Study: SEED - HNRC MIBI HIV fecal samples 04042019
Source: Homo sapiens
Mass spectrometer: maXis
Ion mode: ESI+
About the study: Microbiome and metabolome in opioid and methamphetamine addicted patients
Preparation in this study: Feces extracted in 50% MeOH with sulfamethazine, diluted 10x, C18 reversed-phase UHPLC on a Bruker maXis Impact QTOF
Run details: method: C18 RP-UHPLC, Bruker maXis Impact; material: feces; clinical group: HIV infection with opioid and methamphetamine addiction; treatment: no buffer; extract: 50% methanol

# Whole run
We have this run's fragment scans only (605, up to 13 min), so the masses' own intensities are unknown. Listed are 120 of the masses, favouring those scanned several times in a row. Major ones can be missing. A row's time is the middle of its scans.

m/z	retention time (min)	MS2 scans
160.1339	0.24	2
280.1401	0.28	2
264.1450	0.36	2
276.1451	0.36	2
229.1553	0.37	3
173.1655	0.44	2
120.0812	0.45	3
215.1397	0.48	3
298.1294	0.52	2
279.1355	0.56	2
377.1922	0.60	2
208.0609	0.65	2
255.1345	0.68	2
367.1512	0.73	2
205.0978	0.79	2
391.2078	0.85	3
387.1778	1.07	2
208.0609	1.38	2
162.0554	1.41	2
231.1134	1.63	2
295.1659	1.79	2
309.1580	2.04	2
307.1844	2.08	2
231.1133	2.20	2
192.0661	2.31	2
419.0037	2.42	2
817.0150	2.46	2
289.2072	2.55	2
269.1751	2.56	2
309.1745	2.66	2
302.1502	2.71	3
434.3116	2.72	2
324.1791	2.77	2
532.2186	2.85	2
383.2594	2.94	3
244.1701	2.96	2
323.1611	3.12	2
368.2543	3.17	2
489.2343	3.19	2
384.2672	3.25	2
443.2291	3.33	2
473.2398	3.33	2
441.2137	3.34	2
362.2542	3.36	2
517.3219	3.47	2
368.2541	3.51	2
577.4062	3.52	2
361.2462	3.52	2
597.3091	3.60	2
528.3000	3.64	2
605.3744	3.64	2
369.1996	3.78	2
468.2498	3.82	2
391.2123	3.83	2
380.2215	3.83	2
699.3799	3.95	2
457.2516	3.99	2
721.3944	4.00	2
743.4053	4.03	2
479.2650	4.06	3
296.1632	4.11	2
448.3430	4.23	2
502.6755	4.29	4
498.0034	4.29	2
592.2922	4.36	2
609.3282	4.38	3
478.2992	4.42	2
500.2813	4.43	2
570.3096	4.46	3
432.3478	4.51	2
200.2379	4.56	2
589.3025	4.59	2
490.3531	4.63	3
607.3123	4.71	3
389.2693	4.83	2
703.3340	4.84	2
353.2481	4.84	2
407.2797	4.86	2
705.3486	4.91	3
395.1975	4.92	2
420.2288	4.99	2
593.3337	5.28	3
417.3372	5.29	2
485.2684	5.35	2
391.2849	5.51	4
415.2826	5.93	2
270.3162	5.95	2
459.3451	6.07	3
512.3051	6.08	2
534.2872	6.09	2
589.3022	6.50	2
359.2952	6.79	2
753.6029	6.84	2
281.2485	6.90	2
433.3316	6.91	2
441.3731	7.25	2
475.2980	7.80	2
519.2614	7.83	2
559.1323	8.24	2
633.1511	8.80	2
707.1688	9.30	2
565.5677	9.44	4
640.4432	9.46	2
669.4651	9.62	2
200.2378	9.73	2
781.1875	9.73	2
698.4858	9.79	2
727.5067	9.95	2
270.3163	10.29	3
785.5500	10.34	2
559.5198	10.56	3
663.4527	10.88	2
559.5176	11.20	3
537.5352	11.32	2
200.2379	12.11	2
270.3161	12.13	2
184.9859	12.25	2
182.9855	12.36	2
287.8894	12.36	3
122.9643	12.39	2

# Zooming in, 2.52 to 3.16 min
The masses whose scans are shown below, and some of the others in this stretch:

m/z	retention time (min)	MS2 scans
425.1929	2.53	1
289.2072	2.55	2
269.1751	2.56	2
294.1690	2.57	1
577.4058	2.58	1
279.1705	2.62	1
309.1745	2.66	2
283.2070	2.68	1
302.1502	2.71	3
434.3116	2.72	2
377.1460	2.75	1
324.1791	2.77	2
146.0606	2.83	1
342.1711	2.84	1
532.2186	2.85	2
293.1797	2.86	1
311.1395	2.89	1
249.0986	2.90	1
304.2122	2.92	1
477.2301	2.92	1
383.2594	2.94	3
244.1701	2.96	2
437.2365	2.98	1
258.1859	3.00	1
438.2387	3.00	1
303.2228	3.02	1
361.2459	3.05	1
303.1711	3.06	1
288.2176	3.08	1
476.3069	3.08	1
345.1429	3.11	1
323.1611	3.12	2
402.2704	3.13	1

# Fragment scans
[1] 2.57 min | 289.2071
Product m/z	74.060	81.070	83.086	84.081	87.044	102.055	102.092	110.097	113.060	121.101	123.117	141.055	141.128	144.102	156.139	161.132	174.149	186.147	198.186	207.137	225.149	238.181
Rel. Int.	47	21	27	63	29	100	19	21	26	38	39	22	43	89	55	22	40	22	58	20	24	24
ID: By mass alone: 156.139 C9H18NO+, 110.097 C7H12N+, 102.092 C5H12NO+, 87.044 C4H7O2+, 84.081 C5H10N+, 83.086 C6H11+, 81.070 C6H9+, 74.060 C3H8NO+. Possible markers: 84.081 (lysine or pipecolate immonium).

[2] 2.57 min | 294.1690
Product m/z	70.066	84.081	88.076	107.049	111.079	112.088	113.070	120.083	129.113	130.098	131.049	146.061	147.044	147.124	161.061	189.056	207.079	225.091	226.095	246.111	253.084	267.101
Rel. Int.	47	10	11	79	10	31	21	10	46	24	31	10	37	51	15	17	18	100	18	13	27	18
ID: By mass alone: 147.124 C5H15N4O+, 129.113 C5H13N4+, 88.076 C4H10NO+, 84.081 C5H10N+, 70.066 C4H8N+. Possible markers: 70.066 (proline immonium).

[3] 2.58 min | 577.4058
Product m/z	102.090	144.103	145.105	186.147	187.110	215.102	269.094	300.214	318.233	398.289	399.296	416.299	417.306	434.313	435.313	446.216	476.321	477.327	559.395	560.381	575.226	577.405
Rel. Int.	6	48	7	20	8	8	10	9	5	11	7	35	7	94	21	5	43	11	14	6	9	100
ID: Mass differences fit H2O to 559.395. By mass alone: 144.103 C7H14NO2+.

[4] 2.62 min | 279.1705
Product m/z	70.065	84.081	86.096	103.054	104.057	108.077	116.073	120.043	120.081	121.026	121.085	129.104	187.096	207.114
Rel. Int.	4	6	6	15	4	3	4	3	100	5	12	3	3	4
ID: Tentatively H-Phe-Leu-OH, CC(C)CC(NC(=O)C(N)Cc1ccccc1)C(=O)O or a related isomer (C15H22N2O3, [M+H]+). Estimated probability 0.53. Class: Carboxylic acids and derivatives. This scan alone may not settle the call.
Assigned peaks:
- 84.081 C5H10N+
- 86.096 C5H12N+
- 103.054 C8H7+
- 120.081 C8H10N+
Possible structures for C15H22N2O3 [M+H]+ (probability):
- H-Phe-Leu-OH, CC(C)CC(NC(=O)C(N)Cc1ccccc1)C(=O)O (0.10)
- Phenylalanylisoleucine, CCC(C)C(NC(=O)C(N)Cc1ccccc1)C(=O)O (0.07)
- not listed (0.83)

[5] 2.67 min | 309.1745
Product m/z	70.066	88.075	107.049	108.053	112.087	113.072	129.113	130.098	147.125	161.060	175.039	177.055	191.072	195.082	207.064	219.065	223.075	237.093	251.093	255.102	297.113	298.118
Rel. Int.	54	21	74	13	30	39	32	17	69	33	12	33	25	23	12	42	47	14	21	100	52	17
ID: Likely metal adduct ion. Estimated probability 0.55.

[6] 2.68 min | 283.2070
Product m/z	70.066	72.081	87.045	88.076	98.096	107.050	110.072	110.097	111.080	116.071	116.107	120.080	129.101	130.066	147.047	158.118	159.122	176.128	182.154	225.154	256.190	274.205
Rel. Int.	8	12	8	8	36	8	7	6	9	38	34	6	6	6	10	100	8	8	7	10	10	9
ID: By mass alone: 107.050 C7H7O+, 72.081 C4H10N+, 70.066 C4H8N+.

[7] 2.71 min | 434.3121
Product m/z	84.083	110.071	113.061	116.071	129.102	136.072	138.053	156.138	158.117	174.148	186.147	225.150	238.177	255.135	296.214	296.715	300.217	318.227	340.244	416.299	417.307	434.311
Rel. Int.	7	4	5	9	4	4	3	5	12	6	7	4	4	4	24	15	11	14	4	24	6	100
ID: By mass alone: 116.071 C5H10NO2+, 110.071 C5H8N3+. Possible markers: 110.071 (histidine immonium).

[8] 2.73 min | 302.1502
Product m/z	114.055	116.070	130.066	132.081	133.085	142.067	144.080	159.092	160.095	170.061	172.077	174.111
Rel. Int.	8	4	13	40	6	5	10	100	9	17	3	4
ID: [M+H]+ of C16H19N3O3; probably trp-pro, NC(Cc1c[nH]c2ccccc12)C(=O)N1CCCC1C(=O)O or a near isomer. Estimated probability 0.84. Class: Carboxylic acids and derivatives.
Assigned peaks:
- 114.055 C5H8NO2+
- 130.066 C9H8N+
- 132.081 C9H10N+
- 144.080 C10H10N+
- 159.092 C10H11N2+
- 170.061 C11H8NO+

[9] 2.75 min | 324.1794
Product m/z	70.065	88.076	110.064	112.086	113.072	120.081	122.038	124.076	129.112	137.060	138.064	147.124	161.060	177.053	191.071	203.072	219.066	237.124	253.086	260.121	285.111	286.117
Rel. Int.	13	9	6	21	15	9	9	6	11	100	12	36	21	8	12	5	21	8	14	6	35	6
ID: By mass alone: 147.124 C5H15N4O+, 124.076 C7H10NO+, 120.081 C8H10N+, 113.072 C5H9N2O+, 88.076 C4H10NO+, 70.065 C4H8N+.

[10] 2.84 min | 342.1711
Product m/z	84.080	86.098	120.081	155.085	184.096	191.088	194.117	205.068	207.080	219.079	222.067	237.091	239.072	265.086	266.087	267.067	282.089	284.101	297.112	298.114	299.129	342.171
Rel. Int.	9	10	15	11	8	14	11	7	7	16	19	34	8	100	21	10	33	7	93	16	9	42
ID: The ion is C20H24NO4+. Estimated probability 1.00. Class: Aporphines.
Assigned peaks:
- 84.080 C5H10N+
- 120.081 C8H10N+
- 222.067 C15H10O2+•
- 237.091 C16H13O2+
- 265.086 C17H13O3+
- 282.089 C17H14O4+•
- 297.112 C18H17O4+ (C2H7N lost)
- 299.129 C18H19O4+ (C2H5N lost)
- 342.171 C20H24NO4+ precursor

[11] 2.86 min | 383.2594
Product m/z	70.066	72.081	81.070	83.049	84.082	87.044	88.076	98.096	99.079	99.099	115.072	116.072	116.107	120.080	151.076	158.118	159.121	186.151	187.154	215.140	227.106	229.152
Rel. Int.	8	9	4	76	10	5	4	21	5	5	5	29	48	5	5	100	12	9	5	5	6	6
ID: By mass alone: 116.107 C6H14NO+, 98.096 C6H12N+, 84.082 C5H10N+, 72.081 C4H10N+, 70.066 C4H8N+.

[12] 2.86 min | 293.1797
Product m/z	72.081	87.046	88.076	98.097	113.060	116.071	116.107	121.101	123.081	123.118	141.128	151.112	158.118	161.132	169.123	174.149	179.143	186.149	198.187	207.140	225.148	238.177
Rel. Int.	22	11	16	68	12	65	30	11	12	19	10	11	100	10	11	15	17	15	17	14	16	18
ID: By mass alone: 161.132 C12H17+, 141.128 C9H17O+, 123.118 C9H15+, 121.101 C9H13+, 98.097 C6H12N+, 88.076 C4H10NO+, 72.081 C4H10N+.

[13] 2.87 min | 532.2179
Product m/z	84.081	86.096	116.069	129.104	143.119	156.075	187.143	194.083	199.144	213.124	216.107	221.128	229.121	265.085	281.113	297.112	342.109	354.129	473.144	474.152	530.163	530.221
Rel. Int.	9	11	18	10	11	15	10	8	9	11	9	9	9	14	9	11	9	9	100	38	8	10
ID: Mass differences fit C3H9N to 473.144. By mass alone: 86.096 C5H12N+, 84.081 C5H10N+.

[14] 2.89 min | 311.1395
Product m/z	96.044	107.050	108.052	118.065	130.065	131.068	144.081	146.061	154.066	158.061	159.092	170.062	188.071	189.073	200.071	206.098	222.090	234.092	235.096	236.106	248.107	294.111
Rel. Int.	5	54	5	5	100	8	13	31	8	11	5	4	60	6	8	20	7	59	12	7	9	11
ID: Tentatively O=C(O)C(Cc1c[nH]c2ccccc12)NCc1ccc(O)cc1 or a related isomer (C18H18N2O3, [M+H]+). Estimated probability 0.51.
Assigned peaks:
- 96.044 C5H6NO+
- 107.050 C7H7O+
- 118.065 C8H8N+
- 130.065 C9H8N+
- 144.081 C10H10N+
- 146.061 C9H8NO+
- 154.066 C11H8N+
- 158.061 C10H8NO+
- 159.092 C10H11N2+
- 188.071 C11H10NO2+
- 200.071 C12H10NO2+
- 206.098 C15H12N+
- 234.092 C16H12NO+ (C2H7NO2 lost)
- 248.107 C17H14NO+ (CH5NO2 lost)
Possible structures for C18H18N2O3 [M+H]+ (probability):
- O=C(O)C(Cc1c[nH]c2ccccc12)NCc1ccc(O)cc1 (0.28)
- O=C(O)C(Cc1c[nH]c2ccccc12)NCc1ccccc1O (0.04)
- not listed (0.68)

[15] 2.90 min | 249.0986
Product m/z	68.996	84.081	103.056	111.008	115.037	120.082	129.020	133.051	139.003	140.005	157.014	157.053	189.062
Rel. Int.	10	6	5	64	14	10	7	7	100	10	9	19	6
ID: By mass alone: 84.081 C5H10N+.

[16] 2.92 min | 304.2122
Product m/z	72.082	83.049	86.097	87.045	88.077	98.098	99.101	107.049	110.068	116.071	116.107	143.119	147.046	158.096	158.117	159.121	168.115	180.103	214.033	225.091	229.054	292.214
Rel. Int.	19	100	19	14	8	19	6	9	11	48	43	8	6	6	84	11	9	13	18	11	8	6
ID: Ion formula probably C15H30NO5+. Estimated probability 0.56.
Assigned peaks:
- 72.082 C4H10N+
- 83.049 C5H7O+
- 86.097 C5H12N+
- 87.045 C4H7O2+
- 107.049 C7H7O+
- 116.071 C5H10NO2+
- 116.107 C6H14NO+
- 158.096 C11H12N+
- 158.117 C8H16NO2+

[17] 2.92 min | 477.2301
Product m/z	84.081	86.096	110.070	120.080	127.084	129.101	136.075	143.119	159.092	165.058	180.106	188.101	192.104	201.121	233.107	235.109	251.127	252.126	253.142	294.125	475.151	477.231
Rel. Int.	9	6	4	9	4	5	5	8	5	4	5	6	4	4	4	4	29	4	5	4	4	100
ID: By mass alone: 159.092 C10H11N2+, 143.119 C7H15N2O+, 86.096 C5H12N+, 84.081 C5H10N+. Possible markers: 159.092 (tryptophan immonium), 86.096 (leucine or isoleucine immonium), 84.081 (lysine or pipecolate immonium).

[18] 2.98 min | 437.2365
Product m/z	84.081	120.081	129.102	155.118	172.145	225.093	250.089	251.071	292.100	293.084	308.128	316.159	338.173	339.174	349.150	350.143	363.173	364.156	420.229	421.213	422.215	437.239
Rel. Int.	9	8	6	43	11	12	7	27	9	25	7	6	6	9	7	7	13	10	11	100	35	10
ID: Ion formula probably C18H38NaO10+. This ion alone may not settle the call. Much of the strong signal is not assigned to this ion.

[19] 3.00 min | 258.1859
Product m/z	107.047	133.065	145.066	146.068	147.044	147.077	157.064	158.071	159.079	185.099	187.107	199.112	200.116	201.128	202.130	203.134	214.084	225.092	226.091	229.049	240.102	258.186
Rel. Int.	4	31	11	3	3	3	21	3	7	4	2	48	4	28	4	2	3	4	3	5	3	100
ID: Mass differences fit C3H9N to 199.112. Ranked ion formulas (unconfirmed): C17H24NO+ 0.77. The first would be C17H23NO as [M+H]+. If C17H24NO+: fragment formulas: 201.128 C14H17O+, 199.112 C14H15O+, 157.064 C11H9O+, 133.065 C9H9O+.

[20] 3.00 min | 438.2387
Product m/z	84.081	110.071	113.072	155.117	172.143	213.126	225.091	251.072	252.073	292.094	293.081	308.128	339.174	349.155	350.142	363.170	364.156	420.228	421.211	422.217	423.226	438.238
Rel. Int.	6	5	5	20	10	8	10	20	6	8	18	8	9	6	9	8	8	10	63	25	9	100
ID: [M+H]+ of C25H31N3O4, probably Lunarine, O=C1CCC23C=CC(=O)NCCCCNCCCNC(=O)C=Cc4ccc(c2c4)OC3C1. Estimated probability 0.82. Class: Coumarans.
Assigned peaks:
- 84.081 C5H10N+
- 110.071 C5H8N3+
- 113.072 C5H9N2O+
- 155.117 C8H15N2O+
- 213.126 C13H15N3+•
- 225.091 C15H13O2+
- 251.072 C16H11O3+
- 293.081 C18H13O4+
- 308.128 C19H18NO3+
- 339.174 C23H21N3+•
- 349.155 C21H21N2O3+ (C4H11NO lost)
- 363.170 C22H23N2O3+ (C3H9NO lost)
- 364.156 C22H22NO4+ (C3H10N2 lost)
- 420.228 C25H30N3O3+ (H2O lost)
- 421.211 C25H29N2O4+ (NH3 lost)
- 438.238 C25H32N3O4+ precursor
Possible structures for C25H31N3O4 [M+H]+ (probability):
- Lunarine, O=C1CCC23C=CC(=O)NCCCCNCCCNC(=O)C=Cc4ccc(c2c4)OC3C1 (0.82)
- O=C1CCC23C=CC(=O)NCCCNCCCCNC(=O)C=Cc4ccc(c2c4)OC3C1 (0.11)
- not listed (0.07)

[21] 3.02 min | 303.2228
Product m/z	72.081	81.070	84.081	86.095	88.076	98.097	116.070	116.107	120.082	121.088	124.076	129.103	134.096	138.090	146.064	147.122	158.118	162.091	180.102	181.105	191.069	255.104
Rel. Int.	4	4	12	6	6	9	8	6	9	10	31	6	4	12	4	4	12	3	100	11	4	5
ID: By mass alone: 129.103 C6H13N2O+, 98.097 C6H12N+, 88.076 C4H10NO+, 84.081 C5H10N+.

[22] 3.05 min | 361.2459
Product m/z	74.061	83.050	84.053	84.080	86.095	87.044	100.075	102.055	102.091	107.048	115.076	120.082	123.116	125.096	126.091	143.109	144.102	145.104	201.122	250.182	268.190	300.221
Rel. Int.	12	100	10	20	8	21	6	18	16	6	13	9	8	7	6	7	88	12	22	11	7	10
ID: By mass alone: 123.116 C9H15+, 120.082 C8H10N+, 115.076 C6H11O2+, 102.055 C4H8NO2+, 87.044 C4H7O2+, 83.050 C5H7O+, 74.061 C3H8NO+. Ranked ion formulas (unconfirmed): C16H33N4O5+ 0.18.

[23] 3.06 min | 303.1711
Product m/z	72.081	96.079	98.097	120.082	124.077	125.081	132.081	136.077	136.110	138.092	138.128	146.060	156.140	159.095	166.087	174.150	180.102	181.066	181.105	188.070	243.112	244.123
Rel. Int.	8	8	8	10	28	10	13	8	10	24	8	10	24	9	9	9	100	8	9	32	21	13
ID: Likely formula C17H22N2O3 ([M+H]+, ion C17H23N2O3+). Estimated probability 0.73.
Assigned peaks:
- 72.081 C4H10N+
- 98.097 C6H12N+
- 120.082 C8H10N+
- 124.077 C7H10NO+
- 132.081 C9H10N+
- 138.092 C8H12NO+
- 138.128 C9H16N+
- 146.060 C9H8NO+
- 166.087 C9H12NO2+
- 180.102 C10H14NO2+
- 188.070 C11H10NO2+
- 244.123 C14H16N2O2+•

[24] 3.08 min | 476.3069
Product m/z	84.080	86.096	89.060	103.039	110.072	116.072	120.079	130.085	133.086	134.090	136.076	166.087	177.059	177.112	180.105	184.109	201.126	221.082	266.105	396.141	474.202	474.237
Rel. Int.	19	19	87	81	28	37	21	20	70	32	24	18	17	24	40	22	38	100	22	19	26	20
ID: Ion formula probably C20H46NO11+. Estimated probability 0.59.
Assigned peaks:
- 89.060 C4H9O2+
- 103.039 C4H7O3+
- 133.086 C6H13O3+
- 166.087 C9H12NO2+
- 177.112 C8H17O4+
- 221.082 C12H13O4+

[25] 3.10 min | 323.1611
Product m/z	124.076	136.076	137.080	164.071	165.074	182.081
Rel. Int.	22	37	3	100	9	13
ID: Ion formula probably C16H23N2O5+. Estimated probability 0.51.
Assigned peaks:
- 124.076 C7H10NO+
- 136.076 C8H10NO+
- 164.071 C9H10NO2+
- 182.081 C9H12NO3+

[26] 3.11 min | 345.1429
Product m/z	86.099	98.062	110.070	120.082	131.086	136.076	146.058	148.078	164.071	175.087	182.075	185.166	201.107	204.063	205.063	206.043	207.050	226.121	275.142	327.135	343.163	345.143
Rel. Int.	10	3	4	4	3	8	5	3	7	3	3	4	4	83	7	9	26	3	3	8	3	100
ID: Ion formula probably C16H22N2NaO5+. This ion alone may not settle the call. Estimated probability 0.89.
Assigned peaks:
- 120.082 C8H10N+
- 136.076 C8H10NO+
- 146.058 C7H9NNaO+
- 164.071 C9H10NO2+
- 204.063 C9H11NNaO3+
- 206.043 C8H9NNaO4+
- 207.050 C8H10NNaO4+•
- 345.143 C16H22N2NaO5+ precursor

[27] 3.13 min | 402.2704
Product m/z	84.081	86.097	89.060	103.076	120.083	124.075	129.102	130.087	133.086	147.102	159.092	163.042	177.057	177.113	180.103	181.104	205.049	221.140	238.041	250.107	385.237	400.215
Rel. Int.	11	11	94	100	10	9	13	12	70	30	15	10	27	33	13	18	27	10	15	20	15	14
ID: Likely formula C17H36O9 ([M+NH4]+, ion C17H40NO9+). Estimated probability 0.76.
Assigned peaks:
- 89.060 C4H9O2+
- 103.076 C5H11O2+
- 133.086 C6H13O3+
- 147.102 C7H15O3+
- 177.113 C8H17O4+
- 180.103 C10H14NO2+
- 221.140 C10H21O5+
Possible structures for C17H36O9 [M+NH4]+ (probability):
- COCCOCCOCCOCCOCCOCCOCCOCCO (0.44)
- CC(O)COCCOCCOCCOCCOCCOCCOCCO (0.04)
- not listed (0.52)

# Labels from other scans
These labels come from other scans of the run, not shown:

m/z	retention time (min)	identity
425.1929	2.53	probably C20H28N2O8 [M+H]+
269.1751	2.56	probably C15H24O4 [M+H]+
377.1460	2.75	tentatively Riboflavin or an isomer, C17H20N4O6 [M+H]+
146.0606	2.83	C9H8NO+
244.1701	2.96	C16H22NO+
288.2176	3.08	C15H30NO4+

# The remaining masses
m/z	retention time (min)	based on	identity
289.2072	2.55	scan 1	not assigned
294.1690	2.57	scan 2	not assigned
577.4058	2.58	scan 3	not assigned
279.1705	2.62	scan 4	tentatively H-Phe-Leu-OH or an isomer, C15H22N2O3 [M+H]+
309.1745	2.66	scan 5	probably a metal adduct ion
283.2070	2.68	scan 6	not assigned
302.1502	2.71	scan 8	likely trp-pro or an isomer, C16H19N3O3 [M+H]+
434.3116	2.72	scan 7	not assigned
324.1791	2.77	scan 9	not assigned
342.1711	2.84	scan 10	C20H24NO4+
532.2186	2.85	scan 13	not assigned
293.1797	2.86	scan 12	not assigned
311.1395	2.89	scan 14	tentatively O=C(O)C(Cc1c[nH]c2ccccc12)NCc1ccc(O)cc1 or an isomer, C18H18N2O3 [M+H]+
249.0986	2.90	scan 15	not assigned
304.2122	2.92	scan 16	tentatively C15H30NO5+
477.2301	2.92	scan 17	not assigned
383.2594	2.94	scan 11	not assigned
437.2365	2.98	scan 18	tentatively C18H38NaO10+ (the spectrum may be mixed)
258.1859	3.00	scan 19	not assigned
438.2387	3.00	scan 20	likely Lunarine, C25H31N3O4 [M+H]+
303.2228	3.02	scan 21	not assigned
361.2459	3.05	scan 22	not assigned
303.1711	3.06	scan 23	probably C17H22N2O3 [M+H]+
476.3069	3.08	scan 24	tentatively C20H46NO11+
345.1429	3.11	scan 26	tentatively C16H22N2NaO5+
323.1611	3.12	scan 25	tentatively C16H23N2O5+
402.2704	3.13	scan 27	probably C17H36O9 [M+NH4]+